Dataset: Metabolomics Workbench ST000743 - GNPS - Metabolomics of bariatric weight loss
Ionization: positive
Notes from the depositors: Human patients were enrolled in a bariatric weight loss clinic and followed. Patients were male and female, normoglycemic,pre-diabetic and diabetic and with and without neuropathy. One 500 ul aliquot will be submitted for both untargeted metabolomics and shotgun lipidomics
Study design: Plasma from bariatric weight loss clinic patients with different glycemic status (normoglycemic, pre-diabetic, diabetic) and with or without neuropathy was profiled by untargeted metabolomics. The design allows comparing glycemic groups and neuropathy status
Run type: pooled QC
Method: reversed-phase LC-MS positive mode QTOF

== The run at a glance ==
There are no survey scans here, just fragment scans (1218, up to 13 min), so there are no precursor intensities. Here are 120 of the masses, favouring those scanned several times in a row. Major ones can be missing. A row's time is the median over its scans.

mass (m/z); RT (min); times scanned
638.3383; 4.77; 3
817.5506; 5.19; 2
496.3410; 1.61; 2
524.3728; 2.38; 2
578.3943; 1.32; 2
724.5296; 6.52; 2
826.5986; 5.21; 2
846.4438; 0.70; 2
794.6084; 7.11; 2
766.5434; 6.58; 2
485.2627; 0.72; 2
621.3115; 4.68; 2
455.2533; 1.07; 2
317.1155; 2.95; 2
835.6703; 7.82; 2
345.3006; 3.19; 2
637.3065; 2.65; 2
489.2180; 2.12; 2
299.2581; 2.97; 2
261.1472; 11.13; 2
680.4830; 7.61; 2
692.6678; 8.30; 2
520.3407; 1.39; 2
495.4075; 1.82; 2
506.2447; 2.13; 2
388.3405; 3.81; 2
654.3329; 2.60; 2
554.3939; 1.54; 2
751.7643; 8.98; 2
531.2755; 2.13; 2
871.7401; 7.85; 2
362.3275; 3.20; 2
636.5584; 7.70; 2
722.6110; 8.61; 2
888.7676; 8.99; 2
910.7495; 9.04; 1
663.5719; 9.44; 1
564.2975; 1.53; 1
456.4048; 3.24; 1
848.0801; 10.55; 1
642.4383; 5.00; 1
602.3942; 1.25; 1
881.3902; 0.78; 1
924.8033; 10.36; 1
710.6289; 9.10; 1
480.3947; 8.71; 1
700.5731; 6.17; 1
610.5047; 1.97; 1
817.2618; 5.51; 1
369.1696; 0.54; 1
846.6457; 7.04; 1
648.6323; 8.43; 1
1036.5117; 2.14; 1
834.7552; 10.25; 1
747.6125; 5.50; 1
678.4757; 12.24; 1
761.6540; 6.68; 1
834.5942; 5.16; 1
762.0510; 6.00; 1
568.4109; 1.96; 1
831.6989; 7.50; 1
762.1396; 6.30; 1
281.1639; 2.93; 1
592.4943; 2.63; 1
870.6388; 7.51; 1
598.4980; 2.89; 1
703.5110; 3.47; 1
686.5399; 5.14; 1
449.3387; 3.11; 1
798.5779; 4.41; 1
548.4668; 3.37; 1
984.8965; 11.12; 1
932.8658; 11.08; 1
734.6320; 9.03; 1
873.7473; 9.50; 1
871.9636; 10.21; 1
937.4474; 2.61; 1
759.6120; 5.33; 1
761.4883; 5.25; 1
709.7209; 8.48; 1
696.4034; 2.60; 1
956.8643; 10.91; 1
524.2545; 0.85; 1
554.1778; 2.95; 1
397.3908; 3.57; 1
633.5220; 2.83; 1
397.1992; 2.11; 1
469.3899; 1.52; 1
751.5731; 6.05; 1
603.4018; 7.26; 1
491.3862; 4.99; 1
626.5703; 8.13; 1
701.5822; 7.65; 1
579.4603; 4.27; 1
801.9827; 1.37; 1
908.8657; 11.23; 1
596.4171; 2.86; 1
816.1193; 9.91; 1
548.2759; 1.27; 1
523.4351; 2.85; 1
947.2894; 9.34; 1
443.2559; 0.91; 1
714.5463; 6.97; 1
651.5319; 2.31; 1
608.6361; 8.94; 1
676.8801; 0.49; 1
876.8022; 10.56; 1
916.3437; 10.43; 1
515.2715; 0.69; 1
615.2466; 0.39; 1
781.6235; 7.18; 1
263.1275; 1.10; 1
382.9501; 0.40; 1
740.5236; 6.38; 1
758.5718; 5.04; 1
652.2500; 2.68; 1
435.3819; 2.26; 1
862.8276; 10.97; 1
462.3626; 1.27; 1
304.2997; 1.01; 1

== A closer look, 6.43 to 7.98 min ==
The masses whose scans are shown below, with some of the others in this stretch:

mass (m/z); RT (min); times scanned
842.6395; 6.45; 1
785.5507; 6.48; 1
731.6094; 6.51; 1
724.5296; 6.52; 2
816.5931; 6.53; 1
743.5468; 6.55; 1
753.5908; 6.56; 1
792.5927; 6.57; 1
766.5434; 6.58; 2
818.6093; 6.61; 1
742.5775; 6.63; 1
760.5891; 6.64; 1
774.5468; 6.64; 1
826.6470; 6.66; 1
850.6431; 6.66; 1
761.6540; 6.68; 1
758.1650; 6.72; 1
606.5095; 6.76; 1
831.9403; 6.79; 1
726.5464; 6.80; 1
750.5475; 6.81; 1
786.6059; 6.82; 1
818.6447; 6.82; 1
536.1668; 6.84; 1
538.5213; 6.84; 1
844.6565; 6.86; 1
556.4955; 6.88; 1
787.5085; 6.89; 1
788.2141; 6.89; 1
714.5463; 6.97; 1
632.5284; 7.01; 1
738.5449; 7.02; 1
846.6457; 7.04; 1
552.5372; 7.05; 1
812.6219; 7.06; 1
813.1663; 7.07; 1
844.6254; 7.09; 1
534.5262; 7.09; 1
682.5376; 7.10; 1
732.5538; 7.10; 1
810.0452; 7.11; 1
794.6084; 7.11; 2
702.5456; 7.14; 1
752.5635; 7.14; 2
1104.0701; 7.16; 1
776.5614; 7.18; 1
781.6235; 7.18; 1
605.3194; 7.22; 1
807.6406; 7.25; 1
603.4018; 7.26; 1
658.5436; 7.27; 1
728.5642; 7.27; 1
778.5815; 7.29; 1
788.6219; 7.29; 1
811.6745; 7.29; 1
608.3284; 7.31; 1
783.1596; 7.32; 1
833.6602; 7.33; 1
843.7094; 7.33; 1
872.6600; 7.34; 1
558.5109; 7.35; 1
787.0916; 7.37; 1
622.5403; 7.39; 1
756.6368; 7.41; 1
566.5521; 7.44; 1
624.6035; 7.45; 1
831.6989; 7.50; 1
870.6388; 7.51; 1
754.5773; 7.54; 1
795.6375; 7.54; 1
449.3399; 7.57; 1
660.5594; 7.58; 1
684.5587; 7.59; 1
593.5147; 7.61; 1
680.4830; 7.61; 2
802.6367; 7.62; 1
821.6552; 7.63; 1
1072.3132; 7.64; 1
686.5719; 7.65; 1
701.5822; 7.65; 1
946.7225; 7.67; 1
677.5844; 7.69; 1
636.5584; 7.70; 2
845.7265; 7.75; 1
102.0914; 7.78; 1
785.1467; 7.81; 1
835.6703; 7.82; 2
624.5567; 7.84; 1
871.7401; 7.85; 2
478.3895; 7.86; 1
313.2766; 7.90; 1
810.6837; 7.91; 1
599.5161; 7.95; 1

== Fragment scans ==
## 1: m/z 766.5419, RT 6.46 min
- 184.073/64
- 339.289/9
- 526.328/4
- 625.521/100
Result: Assigned ions: 625.521 C41H69O4+, 526.328 C28H49NO6P+, 339.289 C21H39O3+, 184.073 C5H15NO4P+. The ion is C43H77NO8P+. Estimated probability 1.00. Class: Glycerophospholipids.

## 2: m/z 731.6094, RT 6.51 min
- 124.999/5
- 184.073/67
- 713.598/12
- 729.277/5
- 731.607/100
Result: Fragments: 713.598 C41H82N2O5P+, 184.073 C5H15NO4P+, 124.999 C2H6O4P+. Level 3: SM 36:1;O2 | C41H83N2O6P | [M+H]+.

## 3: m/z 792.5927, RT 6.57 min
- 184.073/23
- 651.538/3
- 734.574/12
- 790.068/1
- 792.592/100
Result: Level 3: PC O-38:6 | C46H82NO7P | [M+H]+.

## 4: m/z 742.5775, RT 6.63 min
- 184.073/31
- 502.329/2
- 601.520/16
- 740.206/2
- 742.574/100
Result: [M+H]+ of PC O-34:3, C42H80NO7P (rule-based lipid annotation).

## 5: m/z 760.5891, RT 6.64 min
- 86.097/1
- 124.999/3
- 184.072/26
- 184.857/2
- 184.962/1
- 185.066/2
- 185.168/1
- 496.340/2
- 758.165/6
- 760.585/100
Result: PC 34:1, C42H82NO8P, [M+H]+; phosphatidylcholine by its class-specific fragments.

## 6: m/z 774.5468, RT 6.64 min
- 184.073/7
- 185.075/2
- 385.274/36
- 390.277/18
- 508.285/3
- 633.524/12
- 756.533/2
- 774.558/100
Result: Assigned product ions: 756.533 C45H75NO6P+, 184.073 C5H15NO4P+. The ion is C45H77NO7P+. Estimated probability 1.00.

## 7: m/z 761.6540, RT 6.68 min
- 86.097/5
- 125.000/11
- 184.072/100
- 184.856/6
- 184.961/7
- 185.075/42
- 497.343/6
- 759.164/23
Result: Peaks explained: 184.072 C5H15NO4P+, 125.000 C2H6O4P+, 86.097 C5H12N+. Level 3: SM 38:0;O2 | C43H89N2O6P | [M+H]+.

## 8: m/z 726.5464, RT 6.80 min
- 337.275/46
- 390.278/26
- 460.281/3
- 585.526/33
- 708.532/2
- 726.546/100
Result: Assigned product ions: 585.526 C39H69O3+, 460.281 C23H43NO6P+, 337.275 C21H37O3+. Lipid PE O-36:4 (C41H76NO7P, [M+H]+); chains and positions are not fixed. Estimated probability 0.99.

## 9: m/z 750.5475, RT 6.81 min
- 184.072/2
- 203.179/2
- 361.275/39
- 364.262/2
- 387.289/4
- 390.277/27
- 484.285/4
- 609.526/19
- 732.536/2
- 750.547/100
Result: C43H77NO7P+; most likely C43H76NO7P as [M+H]+. No structure assigned. Estimated probability 0.99.

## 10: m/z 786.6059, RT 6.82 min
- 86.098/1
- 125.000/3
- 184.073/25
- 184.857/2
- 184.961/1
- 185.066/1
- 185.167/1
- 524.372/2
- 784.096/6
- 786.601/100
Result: Level 3: PC 36:2 | C44H84NO8P | [M+H]+.

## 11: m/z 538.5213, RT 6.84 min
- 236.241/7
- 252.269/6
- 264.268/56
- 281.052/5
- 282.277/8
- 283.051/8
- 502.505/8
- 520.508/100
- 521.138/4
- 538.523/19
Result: Fragments are those of a ceramide. Mass fits Cer 18:1;O2/16:0, C34H67NO3, as [M+H]+.

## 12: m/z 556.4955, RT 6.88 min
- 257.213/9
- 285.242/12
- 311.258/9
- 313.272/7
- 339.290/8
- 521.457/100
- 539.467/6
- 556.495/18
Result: Assigned product ions: 539.467 C33H63O5+, 521.457 C33H61O4+, 339.290 C21H39O3+, 313.272 C19H37O3+, 311.258 C19H35O3+, 285.242 C17H33O3+. C33H66NO5+; most likely C33H62O5 as [M+NH4]+. No structure assigned. Estimated probability 1.00. Class: Glycerolipids.

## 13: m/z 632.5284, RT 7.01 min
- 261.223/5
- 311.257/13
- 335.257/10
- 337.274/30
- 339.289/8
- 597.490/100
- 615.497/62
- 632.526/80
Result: Fragments: 615.497 C39H67O5+, 597.490 C39H65O4+, 337.274 C21H37O3+. [M+NH4]+ of DG 36:5, C39H66O5 (rule-based lipid annotation).

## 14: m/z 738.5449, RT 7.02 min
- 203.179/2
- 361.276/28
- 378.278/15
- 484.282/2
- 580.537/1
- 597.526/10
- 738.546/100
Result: Assigned ions: 597.526 C40H69O3+, 484.282 C25H43NO6P+. C42H77NO7P+; most likely C42H76NO7P as [M+H]+. No structure assigned. Estimated probability 0.99. Class: Glycerophospholipids.

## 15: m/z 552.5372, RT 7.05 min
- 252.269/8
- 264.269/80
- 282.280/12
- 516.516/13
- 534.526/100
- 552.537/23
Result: [M+H]+ of Cer 18:1;O2/17:0, C35H69NO3 (rule-based lipid annotation).

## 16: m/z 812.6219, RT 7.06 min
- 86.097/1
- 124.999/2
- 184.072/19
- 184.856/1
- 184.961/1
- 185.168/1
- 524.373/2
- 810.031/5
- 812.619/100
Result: Assigned product ions: 184.072 C5H15NO4P+, 124.999 C2H6O4P+. Lipid: PC 38:3 (C46H86NO8P, [M+H]+).

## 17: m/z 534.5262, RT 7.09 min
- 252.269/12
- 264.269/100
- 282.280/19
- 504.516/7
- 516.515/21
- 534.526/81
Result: Appears at about the same time as scan 15, and together they fit one molecule, C35H69NO3, as [M+H]+ there and [M+H-H2O]+ here. The ion is then C35H68NO2+.

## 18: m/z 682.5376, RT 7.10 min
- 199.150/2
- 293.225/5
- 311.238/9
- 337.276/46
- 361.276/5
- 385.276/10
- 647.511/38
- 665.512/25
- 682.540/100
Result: Fragment formulas: 665.512 C43H69O5+, 385.276 C25H37O3+, 311.238 C22H31O+, 293.225 C22H29+. The ion is C43H72NO5+. Estimated probability 1.00. Class: Glycerolipids.

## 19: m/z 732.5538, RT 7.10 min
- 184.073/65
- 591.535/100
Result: Peaks explained: 591.535 C38H71O4+, 184.073 C5H15NO4P+. The ion is C40H79NO8P+. Estimated probability 0.95.

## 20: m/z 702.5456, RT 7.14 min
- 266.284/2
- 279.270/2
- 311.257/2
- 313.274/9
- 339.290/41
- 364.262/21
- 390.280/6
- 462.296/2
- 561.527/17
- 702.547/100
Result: C39H77NO7P+; most likely C39H76NO7P as [M+H]+. No structure assigned. Estimated probability 1.00. Class: Glycerophospholipids.

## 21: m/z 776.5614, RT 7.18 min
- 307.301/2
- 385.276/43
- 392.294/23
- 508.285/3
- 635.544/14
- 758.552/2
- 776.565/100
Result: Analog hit: PE O-40:8 | [M+H]+ | delta +2.0157 | +H2. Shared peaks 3, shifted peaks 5. Formula C45H78NO7P, [M+H]+. The scaffold is a hypothesis.

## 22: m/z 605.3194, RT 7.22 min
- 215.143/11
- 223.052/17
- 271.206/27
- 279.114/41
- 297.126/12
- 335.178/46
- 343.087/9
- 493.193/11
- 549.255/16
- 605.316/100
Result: Assigned ions: 335.178 C19H28O3P+, 279.114 C15H20O3P+, 271.206 C19H27O+, 223.052 C11H12O3P+, 215.143 C15H19O+. Level 3: C33H50O6P2 | [M+H]+ | Bis (2,4-di-tert-butylphenyl) pentaerythritol diphosphite or isomer | CC(C)(C)c1ccc(OP2OCC3(CO2)COP(Oc2ccc(C(C)(C)C)cc2C(C)(C)C)OC3)c(C(C)(C)C)c1

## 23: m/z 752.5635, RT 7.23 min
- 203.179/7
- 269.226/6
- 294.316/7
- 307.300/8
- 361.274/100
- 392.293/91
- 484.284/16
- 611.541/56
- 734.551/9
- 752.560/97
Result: Assigned ions: 611.541 C41H71O3+, 484.284 C25H43NO6P+, 361.274 C23H37O3+. Lipid PE O-38:5 (C43H78NO7P, [M+H]+); chains and positions are not fixed. Estimated probability 0.99.

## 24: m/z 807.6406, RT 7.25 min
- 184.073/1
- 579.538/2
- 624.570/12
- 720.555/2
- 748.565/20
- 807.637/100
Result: Lipid SM 40:2;O2 (C45H89N2O6P, [M+Na]+); chains and positions are not fixed. Estimated probability 0.99.

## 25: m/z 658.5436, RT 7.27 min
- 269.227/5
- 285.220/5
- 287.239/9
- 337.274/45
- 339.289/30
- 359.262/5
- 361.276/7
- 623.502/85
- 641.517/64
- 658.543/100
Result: Level 3: DG 38:6 | C41H68O5 | [M+NH4]+.

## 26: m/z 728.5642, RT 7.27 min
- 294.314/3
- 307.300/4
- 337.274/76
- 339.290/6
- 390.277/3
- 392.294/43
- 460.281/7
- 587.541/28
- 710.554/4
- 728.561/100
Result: Lipid PE O-36:3 (C41H78NO7P, [M+H]+); chains and positions are not fixed. Estimated probability 0.97.

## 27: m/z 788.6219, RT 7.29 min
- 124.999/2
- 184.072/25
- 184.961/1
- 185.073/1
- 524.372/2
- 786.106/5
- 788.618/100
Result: Assigned product ions: 524.372 C26H55NO7P+, 184.072 C5H15NO4P+, 124.999 C2H6O4P+. Fragments are those of a phosphatidylcholine. Mass fits PC 36:1, C44H86NO8P, as [M+H]+. Only the total of carbons and double bonds is known.

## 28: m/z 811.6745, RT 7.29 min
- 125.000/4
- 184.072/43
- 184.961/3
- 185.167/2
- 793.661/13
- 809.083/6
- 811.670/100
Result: Level 3: SM 42:3;O2 | C47H91N2O6P | [M+H]+. Only the total of carbons and double bonds is known.

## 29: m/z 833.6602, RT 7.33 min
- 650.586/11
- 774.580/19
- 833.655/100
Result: Appears at about the same time as scan 28, and the two masses fit one molecule, C47H91N2O6P, as [M+H]+ there and [M+Na]+ here. Lipid SM 42:3;O2 (C47H91N2O6P, [M+Na]+); chains and positions are not fixed. Estimated probability 1.00.

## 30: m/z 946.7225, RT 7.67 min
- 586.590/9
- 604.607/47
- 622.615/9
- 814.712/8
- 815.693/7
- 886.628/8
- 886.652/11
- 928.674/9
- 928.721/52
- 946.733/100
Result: The ion is C52H100NO13+. This scan alone may not settle the call.

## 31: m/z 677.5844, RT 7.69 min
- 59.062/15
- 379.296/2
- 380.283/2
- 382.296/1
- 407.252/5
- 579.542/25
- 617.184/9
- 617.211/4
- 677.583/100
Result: The ion is C41H77N2O5+. This ion alone may not settle the call.

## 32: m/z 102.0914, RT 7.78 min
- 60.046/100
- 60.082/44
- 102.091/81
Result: Tentative composition C5H12NO+.

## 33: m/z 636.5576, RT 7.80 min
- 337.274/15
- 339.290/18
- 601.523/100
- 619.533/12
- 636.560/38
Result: The ion is C39H74NO5+.

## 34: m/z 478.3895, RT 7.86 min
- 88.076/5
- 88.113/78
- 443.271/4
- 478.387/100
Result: Peaks explained: 88.113 C5H14N+, 88.076 C4H10NO+. Tentative composition C29H52NO4+. Estimated probability 0.63. Class: Steroids and steroid derivatives.

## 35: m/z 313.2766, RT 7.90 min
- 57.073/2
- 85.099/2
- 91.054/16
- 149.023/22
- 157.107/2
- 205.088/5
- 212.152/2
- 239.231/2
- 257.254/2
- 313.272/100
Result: The ion is C19H37O3+. May be an in-source fragment.

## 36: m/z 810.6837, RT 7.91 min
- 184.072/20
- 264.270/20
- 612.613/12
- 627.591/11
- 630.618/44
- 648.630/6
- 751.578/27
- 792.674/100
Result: A weak lead: HexCer 42:2;O2, C48H91NO8, [M+H]+. Estimated probability 0.55.

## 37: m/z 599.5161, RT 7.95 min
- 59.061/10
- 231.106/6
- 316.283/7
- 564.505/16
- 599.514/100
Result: Tentative composition C38H72KO2+. This ion alone may not settle the call.

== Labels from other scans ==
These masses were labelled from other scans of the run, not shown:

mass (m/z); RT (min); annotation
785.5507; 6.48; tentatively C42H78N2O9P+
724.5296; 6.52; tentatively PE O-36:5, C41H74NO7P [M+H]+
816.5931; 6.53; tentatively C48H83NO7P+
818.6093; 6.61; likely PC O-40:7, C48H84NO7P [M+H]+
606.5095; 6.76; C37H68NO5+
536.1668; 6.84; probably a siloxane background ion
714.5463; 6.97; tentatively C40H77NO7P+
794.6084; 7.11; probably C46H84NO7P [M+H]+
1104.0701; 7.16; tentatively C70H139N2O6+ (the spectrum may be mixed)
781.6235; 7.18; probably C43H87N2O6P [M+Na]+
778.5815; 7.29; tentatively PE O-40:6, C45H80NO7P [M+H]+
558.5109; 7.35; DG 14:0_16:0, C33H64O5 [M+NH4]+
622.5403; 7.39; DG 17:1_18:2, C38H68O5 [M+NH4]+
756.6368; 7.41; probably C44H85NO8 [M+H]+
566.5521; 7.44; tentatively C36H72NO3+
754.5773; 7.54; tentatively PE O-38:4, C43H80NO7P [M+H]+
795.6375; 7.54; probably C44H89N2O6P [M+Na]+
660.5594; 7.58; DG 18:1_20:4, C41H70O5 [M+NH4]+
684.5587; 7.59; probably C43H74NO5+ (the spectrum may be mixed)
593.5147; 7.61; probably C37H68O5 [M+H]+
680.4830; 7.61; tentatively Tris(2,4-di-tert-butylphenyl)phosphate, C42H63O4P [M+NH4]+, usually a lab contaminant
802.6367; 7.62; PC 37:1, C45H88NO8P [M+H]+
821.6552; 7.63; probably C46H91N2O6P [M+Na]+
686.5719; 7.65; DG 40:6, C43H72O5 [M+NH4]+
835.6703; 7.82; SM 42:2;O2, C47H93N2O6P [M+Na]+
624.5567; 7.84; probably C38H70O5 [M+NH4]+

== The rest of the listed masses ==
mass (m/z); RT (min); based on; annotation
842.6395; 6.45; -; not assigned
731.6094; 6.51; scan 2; SM 36:1;O2, C41H83N2O6P [M+H]+
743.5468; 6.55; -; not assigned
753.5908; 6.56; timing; probably [M+Na]+ of the molecule that gives 731.6094 (SM 36:1;O2)
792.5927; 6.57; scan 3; PC O-38:6, C46H82NO7P [M+H]+
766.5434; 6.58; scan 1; C43H77NO8P+
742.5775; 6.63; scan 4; PC O-34:3, C42H80NO7P [M+H]+
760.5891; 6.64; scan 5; PC 34:1, C42H82NO8P [M+H]+
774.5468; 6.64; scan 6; C45H77NO7P+
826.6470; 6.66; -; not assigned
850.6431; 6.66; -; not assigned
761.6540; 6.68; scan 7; SM 38:0;O2, C43H89N2O6P [M+H]+
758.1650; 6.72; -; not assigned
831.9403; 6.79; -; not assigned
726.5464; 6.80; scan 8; PE O-36:4, C41H76NO7P [M+H]+
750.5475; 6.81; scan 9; probably C43H76NO7P [M+H]+
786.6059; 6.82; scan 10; PC 36:2, C44H84NO8P [M+H]+
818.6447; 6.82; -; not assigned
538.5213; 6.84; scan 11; Cer 18:1;O2/16:0, C34H67NO3 [M+H]+
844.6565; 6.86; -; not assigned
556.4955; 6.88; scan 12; probably C33H62O5 [M+NH4]+
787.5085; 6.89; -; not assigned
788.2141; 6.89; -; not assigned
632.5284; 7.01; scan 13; DG 36:5, C39H66O5 [M+NH4]+
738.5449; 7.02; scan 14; probably C42H76NO7P [M+H]+
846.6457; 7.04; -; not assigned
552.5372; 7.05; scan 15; Cer 18:1;O2/17:0, C35H69NO3 [M+H]+
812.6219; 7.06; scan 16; PC 38:3, C46H86NO8P [M+H]+
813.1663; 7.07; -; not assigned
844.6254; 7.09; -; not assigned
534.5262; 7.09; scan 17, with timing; probably [M+H-H2O]+ of the molecule that gives 552.5372 (Cer 18:1;O2/17:0)
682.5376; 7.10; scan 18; C43H72NO5+
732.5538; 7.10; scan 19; C40H79NO8P+
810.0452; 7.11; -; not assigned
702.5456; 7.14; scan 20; probably C39H76NO7P [M+H]+
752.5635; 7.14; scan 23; PE O-38:5, C43H78NO7P [M+H]+
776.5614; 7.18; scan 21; probably C45H78NO7P [M+H]+
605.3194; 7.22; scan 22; tentatively Bis (2,4-di-tert-butylphenyl) pentaerythritol diphosphite or an isomer, C33H50O6P2 [M+H]+, usually a lab contaminant
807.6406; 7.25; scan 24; SM 40:2;O2, C45H89N2O6P [M+Na]+
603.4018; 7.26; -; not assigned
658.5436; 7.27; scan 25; DG 38:6, C41H68O5 [M+NH4]+
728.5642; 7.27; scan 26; PE O-36:3, C41H78NO7P [M+H]+
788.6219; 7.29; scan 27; PC 36:1, C44H86NO8P [M+H]+
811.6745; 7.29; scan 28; SM 42:3;O2, C47H91N2O6P [M+H]+
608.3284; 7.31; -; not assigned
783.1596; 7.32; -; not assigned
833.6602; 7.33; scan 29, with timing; probably [M+Na]+ of the molecule that gives 811.6745 (SM 42:3;O2)
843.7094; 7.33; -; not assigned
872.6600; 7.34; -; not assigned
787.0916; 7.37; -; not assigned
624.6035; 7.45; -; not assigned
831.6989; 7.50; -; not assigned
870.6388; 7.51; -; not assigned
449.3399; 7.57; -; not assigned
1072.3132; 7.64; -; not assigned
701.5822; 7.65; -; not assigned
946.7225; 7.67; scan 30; probably C52H100NO13+
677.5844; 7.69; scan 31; probably C41H77N2O5+
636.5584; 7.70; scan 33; probably C39H74NO5+
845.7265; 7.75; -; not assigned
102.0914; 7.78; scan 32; tentatively C5H12NO+
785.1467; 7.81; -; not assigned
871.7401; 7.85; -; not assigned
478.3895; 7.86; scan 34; tentatively C29H52NO4+
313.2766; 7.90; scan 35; probably C19H37O3+
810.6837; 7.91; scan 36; tentatively HexCer 42:2;O2, C48H91NO8 [M+H]+
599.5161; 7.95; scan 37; tentatively C38H72KO2+

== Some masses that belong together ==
- At 6.51 min, 2 masses probably come from one molecule, SM 36:1;O2 (C41H83N2O6P): 731.6094 [M+H]+ and 753.5908 [M+Na]+.
- At 7.05 min, 2 masses probably come from one molecule, Cer 18:1;O2/17:0 (C35H69NO3): 552.5372 [M+H]+ and 534.5262 [M+H-H2O]+.
- At 7.29 min, 2 masses probably come from one molecule, SM 42:3;O2 (C47H91N2O6P): 811.6745 [M+H]+ and 833.6602 [M+Na]+.